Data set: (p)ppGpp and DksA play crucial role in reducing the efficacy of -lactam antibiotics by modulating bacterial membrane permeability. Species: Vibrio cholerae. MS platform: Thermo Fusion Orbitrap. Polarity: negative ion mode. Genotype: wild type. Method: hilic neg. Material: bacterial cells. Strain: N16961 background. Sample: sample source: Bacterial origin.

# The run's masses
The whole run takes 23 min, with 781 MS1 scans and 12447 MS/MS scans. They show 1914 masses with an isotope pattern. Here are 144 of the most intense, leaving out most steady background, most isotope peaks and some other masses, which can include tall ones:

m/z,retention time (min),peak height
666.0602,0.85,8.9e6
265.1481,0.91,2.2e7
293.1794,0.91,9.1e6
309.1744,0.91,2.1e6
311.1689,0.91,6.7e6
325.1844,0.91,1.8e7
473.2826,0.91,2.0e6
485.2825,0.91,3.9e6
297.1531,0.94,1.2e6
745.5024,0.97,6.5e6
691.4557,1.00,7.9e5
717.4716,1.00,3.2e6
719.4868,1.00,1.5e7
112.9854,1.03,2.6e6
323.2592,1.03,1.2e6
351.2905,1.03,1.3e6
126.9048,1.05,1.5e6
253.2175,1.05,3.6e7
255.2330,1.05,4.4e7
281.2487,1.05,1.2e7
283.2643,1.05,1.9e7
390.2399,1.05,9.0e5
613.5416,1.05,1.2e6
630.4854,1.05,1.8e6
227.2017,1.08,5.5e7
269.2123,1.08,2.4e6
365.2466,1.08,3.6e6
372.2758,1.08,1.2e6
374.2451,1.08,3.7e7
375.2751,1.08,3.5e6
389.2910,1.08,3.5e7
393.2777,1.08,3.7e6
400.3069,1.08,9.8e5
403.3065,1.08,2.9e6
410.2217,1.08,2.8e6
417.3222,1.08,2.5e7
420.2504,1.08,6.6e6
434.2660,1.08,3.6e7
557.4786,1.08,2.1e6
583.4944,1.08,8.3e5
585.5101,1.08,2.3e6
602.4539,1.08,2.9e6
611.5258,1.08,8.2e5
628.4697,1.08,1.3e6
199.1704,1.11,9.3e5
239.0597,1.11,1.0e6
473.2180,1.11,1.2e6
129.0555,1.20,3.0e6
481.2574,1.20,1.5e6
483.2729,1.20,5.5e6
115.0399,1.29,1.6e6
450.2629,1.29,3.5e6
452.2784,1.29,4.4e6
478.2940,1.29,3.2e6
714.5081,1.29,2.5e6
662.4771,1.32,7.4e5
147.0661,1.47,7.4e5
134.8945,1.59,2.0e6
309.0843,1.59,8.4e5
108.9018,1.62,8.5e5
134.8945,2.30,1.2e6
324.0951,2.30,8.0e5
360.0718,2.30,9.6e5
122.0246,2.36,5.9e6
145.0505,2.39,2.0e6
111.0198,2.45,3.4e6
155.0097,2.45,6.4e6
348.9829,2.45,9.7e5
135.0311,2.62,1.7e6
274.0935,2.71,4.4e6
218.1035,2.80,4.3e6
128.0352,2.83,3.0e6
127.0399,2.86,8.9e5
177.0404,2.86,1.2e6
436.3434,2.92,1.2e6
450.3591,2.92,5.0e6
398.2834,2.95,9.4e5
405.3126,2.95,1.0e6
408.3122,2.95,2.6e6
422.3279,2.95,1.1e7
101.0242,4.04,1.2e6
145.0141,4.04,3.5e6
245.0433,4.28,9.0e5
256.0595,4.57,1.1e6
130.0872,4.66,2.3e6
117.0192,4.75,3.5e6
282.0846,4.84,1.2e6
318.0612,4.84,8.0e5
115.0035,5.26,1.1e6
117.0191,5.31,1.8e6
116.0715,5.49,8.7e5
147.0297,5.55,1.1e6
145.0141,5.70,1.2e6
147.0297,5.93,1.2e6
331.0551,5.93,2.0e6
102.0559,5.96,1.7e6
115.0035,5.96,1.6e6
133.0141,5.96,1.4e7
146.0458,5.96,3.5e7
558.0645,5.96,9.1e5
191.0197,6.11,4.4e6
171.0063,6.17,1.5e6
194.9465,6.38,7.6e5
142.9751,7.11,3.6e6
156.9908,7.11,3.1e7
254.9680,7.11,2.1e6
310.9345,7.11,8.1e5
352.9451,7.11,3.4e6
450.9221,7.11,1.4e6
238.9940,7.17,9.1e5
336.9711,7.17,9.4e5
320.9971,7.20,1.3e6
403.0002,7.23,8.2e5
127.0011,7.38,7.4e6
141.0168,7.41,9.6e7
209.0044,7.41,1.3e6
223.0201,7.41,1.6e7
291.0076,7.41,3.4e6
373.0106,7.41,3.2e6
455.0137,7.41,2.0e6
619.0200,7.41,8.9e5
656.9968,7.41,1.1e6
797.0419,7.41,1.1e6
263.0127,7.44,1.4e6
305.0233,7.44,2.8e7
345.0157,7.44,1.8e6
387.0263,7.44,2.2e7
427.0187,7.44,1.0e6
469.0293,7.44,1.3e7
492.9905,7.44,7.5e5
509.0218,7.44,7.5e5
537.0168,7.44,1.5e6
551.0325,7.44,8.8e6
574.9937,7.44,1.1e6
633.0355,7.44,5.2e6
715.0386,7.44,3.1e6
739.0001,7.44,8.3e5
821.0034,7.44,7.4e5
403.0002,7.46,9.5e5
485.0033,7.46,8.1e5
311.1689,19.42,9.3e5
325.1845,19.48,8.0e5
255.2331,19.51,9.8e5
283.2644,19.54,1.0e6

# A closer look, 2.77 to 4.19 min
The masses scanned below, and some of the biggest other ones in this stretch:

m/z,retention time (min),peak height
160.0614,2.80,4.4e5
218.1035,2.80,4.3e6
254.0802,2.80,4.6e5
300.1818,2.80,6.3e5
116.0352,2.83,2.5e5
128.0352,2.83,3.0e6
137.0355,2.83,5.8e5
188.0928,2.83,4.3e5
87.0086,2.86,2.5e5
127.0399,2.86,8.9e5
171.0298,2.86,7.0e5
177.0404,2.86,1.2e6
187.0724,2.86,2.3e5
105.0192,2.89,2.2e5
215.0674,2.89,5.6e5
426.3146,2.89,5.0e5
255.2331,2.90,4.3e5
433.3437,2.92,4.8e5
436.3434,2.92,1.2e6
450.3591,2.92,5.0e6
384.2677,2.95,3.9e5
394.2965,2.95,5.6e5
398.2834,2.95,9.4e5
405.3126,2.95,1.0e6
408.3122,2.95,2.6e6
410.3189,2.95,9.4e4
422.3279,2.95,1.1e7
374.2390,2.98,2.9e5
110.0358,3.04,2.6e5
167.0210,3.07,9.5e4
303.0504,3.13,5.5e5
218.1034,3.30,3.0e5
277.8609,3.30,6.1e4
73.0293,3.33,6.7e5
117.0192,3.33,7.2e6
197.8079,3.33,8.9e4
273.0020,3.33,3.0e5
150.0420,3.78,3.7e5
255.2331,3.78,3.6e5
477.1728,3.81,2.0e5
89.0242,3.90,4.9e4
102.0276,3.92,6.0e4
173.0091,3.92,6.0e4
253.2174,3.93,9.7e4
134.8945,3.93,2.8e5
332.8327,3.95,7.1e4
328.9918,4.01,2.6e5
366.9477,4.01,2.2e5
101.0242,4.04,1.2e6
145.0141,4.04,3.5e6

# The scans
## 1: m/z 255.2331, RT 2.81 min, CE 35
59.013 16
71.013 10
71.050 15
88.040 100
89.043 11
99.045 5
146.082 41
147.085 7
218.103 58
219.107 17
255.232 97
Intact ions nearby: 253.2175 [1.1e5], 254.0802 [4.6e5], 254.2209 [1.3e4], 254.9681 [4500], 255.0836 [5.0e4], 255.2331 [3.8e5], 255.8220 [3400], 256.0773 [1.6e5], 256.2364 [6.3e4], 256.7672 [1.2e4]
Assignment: Ion C16H31O2-, likely [M-H]- of C16H32O2; structure open. Much of the strong signal is not assigned to this ion.

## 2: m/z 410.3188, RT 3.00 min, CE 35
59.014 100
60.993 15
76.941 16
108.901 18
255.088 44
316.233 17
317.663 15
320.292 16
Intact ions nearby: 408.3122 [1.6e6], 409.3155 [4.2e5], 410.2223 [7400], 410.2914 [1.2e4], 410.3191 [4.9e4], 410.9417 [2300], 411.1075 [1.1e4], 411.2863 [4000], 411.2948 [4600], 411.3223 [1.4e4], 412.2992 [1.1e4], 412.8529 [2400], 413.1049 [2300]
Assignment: Best ion formula, uncertain: C24H42NO4-. The selected precursor is its M+2 isotope peak.

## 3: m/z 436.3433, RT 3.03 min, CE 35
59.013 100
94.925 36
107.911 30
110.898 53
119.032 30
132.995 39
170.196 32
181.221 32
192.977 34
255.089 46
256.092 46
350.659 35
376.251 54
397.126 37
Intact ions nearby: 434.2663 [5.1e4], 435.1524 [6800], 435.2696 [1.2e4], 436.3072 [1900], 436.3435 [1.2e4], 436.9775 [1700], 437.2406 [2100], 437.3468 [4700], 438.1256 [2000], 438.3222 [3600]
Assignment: Best ion formula, uncertain: C26H46NO4-. This scan alone may not settle the call. Much of the strong signal is not assigned to this ion.

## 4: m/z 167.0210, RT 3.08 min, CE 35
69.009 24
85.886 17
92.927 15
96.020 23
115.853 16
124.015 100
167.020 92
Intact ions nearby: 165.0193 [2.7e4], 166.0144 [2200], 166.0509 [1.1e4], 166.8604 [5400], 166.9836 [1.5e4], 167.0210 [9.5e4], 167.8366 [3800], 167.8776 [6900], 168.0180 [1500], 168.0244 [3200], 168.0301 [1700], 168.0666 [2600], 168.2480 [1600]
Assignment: Ion C5H3N4O3-, likely [M-H]- of C5H4N4O3; structure open.
Assigned peaks:
69.009: C2HN2O-
96.020: C3H2N3O-
124.015: C4H2N3O2-
167.020: C5H3N4O3- (precursor)
Ranked candidates for C5H4N4O3 [M-H]-:
Uric acid, O=c1[nH]c(=O)c2[nH]c(O)nc2[nH]1, p=46%
other, p=54%

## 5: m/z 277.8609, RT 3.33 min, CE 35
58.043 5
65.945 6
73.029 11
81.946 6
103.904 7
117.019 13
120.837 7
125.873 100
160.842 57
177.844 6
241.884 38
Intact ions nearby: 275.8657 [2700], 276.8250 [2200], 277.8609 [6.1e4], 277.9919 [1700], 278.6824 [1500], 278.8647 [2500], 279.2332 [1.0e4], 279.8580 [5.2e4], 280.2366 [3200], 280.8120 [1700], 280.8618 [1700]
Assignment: Reads as inorganic or metal-containing ion.

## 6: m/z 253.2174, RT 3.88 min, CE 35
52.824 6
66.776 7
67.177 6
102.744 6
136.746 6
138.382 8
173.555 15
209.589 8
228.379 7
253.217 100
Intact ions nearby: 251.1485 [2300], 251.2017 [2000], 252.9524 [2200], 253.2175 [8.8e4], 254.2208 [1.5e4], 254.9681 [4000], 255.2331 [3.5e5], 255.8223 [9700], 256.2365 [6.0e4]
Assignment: Best ion formula, uncertain: C16H29O2-. This scan alone may not settle the call.

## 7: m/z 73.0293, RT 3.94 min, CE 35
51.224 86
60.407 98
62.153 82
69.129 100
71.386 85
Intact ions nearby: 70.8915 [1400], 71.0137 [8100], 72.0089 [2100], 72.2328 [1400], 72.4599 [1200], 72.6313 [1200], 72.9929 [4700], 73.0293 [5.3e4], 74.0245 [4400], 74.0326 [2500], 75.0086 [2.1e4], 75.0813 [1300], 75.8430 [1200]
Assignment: The ion is C3H5O2-. Possibly formed in the source. Much of the strong signal is not assigned to this ion.

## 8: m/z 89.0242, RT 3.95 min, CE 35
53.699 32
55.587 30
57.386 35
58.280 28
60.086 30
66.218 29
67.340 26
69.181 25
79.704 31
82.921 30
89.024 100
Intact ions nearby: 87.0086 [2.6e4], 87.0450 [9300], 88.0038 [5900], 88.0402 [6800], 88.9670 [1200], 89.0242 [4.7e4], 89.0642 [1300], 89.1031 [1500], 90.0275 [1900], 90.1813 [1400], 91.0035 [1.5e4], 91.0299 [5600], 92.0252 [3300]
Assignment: The ion is C3H5O3-. Possibly formed in the source. Much of the strong signal is not assigned to this ion.

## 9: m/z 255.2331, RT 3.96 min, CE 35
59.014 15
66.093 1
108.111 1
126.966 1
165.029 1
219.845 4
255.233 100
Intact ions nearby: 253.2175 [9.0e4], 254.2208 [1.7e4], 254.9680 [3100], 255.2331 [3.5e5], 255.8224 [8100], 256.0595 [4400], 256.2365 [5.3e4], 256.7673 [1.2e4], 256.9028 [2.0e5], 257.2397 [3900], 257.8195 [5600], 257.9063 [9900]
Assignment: The ion is C16H31O2-.
Assigned peaks:
59.014: C2H3O2-
255.233: C16H31O2- (precursor)

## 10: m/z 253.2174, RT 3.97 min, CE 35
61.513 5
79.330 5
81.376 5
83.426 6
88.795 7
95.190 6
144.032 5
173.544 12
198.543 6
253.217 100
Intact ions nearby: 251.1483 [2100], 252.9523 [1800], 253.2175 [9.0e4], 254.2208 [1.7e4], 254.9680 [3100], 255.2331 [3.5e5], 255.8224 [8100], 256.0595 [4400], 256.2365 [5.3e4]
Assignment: Best ion formula, uncertain: C16H29O2-. This scan alone may not settle the call.

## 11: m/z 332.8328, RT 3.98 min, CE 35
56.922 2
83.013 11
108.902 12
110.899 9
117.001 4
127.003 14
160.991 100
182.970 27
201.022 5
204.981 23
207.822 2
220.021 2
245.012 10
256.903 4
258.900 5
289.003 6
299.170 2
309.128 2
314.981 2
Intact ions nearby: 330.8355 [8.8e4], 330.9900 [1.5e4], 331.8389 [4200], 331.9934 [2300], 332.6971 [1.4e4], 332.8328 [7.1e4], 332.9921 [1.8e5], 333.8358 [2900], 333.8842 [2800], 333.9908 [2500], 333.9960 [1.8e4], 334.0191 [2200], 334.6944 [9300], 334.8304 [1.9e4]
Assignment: Reads as inorganic or metal-containing ion. The spectrum may be mixed.

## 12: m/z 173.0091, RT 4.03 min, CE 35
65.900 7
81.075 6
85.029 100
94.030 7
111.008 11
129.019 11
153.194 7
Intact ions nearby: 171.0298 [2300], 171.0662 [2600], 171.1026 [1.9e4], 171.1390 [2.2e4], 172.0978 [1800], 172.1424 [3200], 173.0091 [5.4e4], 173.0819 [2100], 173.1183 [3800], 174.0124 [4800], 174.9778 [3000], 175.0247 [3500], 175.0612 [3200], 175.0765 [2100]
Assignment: The ion is C6H5O6-. Class: Carboxylic acids and derivatives.
Assigned peaks:
85.029: C4H5O2-
111.008: C5H3O3-
129.019: C5H5O4-

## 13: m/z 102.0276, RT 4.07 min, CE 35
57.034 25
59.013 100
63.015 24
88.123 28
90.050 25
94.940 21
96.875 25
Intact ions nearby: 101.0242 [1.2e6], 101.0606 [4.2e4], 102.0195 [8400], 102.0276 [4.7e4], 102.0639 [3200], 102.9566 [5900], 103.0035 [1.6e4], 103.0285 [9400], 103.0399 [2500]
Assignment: Ion C4H5O3-, likely [M-H]- of C4H6O3; structure open. The selected precursor is its M+1 isotope peak.

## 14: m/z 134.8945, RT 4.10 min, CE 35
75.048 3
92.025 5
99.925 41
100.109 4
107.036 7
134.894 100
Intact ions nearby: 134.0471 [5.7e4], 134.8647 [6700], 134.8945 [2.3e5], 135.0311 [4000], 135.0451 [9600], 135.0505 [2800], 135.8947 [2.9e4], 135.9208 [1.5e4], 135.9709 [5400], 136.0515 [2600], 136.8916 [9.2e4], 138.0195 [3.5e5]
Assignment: Not annotated.

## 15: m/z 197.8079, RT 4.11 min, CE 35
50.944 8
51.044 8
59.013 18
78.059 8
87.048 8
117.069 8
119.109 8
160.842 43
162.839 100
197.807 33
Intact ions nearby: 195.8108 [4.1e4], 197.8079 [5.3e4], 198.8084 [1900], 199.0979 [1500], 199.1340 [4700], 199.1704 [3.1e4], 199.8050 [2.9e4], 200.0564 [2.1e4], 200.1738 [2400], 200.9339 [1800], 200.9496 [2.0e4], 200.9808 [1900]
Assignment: Reads as inorganic or metal-containing ion.

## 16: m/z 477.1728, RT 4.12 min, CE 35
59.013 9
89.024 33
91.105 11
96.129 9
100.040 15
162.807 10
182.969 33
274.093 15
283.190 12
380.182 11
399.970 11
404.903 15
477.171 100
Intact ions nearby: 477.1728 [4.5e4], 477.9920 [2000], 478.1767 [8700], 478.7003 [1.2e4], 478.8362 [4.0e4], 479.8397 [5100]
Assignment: Best ion formula, uncertain: C19H29N2O12-. This scan alone may not settle the call.

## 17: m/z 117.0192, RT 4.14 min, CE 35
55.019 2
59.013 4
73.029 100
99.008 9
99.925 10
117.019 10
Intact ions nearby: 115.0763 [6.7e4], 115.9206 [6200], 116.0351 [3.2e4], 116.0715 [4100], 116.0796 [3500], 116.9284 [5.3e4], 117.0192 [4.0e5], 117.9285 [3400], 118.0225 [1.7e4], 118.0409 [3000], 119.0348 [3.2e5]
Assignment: Likely Succinic acid, O=C(O)CCC(=O)O (C4H6O4, [M-H]-).
Assigned peaks:
59.013: C2H3O2- acetate or sugar cross-ring ion
73.029: C3H5O2-
99.008: C4H3O3-
117.019: C4H5O4- (precursor)
Ranked candidates for C4H6O4 [M-H]-:
Succinic acid, O=C(O)CCC(=O)O, p=77%
other, p=23%

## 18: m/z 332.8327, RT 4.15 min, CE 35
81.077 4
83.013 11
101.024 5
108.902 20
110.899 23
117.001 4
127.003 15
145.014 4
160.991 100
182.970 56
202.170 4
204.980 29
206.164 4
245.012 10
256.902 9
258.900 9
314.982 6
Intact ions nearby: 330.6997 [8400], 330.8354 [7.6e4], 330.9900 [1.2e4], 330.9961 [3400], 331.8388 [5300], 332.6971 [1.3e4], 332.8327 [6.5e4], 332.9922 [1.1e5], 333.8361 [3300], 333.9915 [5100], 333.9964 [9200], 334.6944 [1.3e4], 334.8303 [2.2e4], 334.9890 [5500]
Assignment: Reads as inorganic or metal-containing ion. The spectrum may be mixed.

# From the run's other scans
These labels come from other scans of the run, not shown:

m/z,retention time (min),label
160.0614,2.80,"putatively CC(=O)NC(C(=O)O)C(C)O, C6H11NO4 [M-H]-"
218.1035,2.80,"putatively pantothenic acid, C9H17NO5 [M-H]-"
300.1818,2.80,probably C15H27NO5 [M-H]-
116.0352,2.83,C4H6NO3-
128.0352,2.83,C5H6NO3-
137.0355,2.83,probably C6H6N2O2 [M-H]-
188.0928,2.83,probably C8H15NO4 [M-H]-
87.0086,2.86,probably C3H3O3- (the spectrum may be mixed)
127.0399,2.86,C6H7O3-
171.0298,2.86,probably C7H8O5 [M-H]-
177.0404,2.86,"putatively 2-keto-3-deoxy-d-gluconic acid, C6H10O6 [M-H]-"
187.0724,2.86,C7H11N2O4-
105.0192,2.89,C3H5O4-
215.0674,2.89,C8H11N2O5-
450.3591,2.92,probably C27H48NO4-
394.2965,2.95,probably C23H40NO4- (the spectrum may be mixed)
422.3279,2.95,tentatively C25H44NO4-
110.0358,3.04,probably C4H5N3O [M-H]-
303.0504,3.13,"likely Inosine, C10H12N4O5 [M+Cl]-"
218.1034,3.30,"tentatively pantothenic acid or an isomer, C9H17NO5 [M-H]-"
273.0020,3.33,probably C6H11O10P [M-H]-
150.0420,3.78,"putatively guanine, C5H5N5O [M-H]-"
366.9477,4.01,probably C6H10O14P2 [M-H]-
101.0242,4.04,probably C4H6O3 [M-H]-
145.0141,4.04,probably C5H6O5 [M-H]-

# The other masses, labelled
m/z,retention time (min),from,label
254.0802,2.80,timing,probably [M+Cl]- of the molecule that gives 218.1035 (putatively pantothenic acid)
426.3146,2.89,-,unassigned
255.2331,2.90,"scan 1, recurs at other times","probably C16H32O2 [M-H]- (the spectrum may be mixed) (perhaps background, or a peak's tail)"
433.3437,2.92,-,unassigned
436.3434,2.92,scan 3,tentatively C26H46NO4- (the spectrum may be mixed)
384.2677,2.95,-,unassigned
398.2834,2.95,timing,probably [M+Cl]- of the molecule that gives 422.3279 (tentatively C23H41NO2)
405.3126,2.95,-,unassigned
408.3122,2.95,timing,probably [M+HCOO]- of the molecule that gives 422.3279 (tentatively C23H41NO2)
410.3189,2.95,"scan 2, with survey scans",probably an isotope peak of 408.3122
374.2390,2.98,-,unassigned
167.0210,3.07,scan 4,probably C5H4N4O3 [M-H]-
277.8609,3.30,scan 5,probably an inorganic or metal-containing ion
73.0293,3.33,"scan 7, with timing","C3H5O2-, probably an in-source fragment of the molecule that gives 117.0192 (likely Succinic acid)"
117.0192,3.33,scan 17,"likely Succinic acid, C4H6O4 [M-H]-"
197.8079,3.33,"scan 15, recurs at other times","probably an inorganic or metal-containing ion (perhaps background, or a peak's tail)"
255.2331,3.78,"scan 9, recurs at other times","C16H31O2- (perhaps background, or a peak's tail)"
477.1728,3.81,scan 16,tentatively C19H29N2O12-
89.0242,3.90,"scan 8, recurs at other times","probably C3H5O3- (the spectrum may be mixed) (perhaps background, or a peak's tail)"
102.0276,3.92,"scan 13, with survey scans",probably an isotope peak of 101.0242
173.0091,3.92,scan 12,C6H5O6-
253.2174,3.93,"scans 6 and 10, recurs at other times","tentatively C16H29O2- (perhaps background, or a peak's tail)"
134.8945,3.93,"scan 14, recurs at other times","unassigned (perhaps background, or a peak's tail)"
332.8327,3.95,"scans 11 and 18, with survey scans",probably an isotope peak of 330.8354
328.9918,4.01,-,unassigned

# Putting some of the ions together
- At 2.80 min, 2 masses probably come from one molecule, putatively pantothenic acid (C9H17NO5): 218.1035 [M-H]- and 254.0802 [M+Cl]-.
- At 2.95 min, 3 masses probably come from one molecule, C23H41NO2: 422.3279 [M+CH3COO]-, 408.3122 [M+HCOO]- and 398.2834 [M+Cl]-.
- At 3.33 min, 2 masses probably come from one molecule, likely Succinic acid (C4H6O4): 117.0192 [M-H]- and 73.0293 fragment.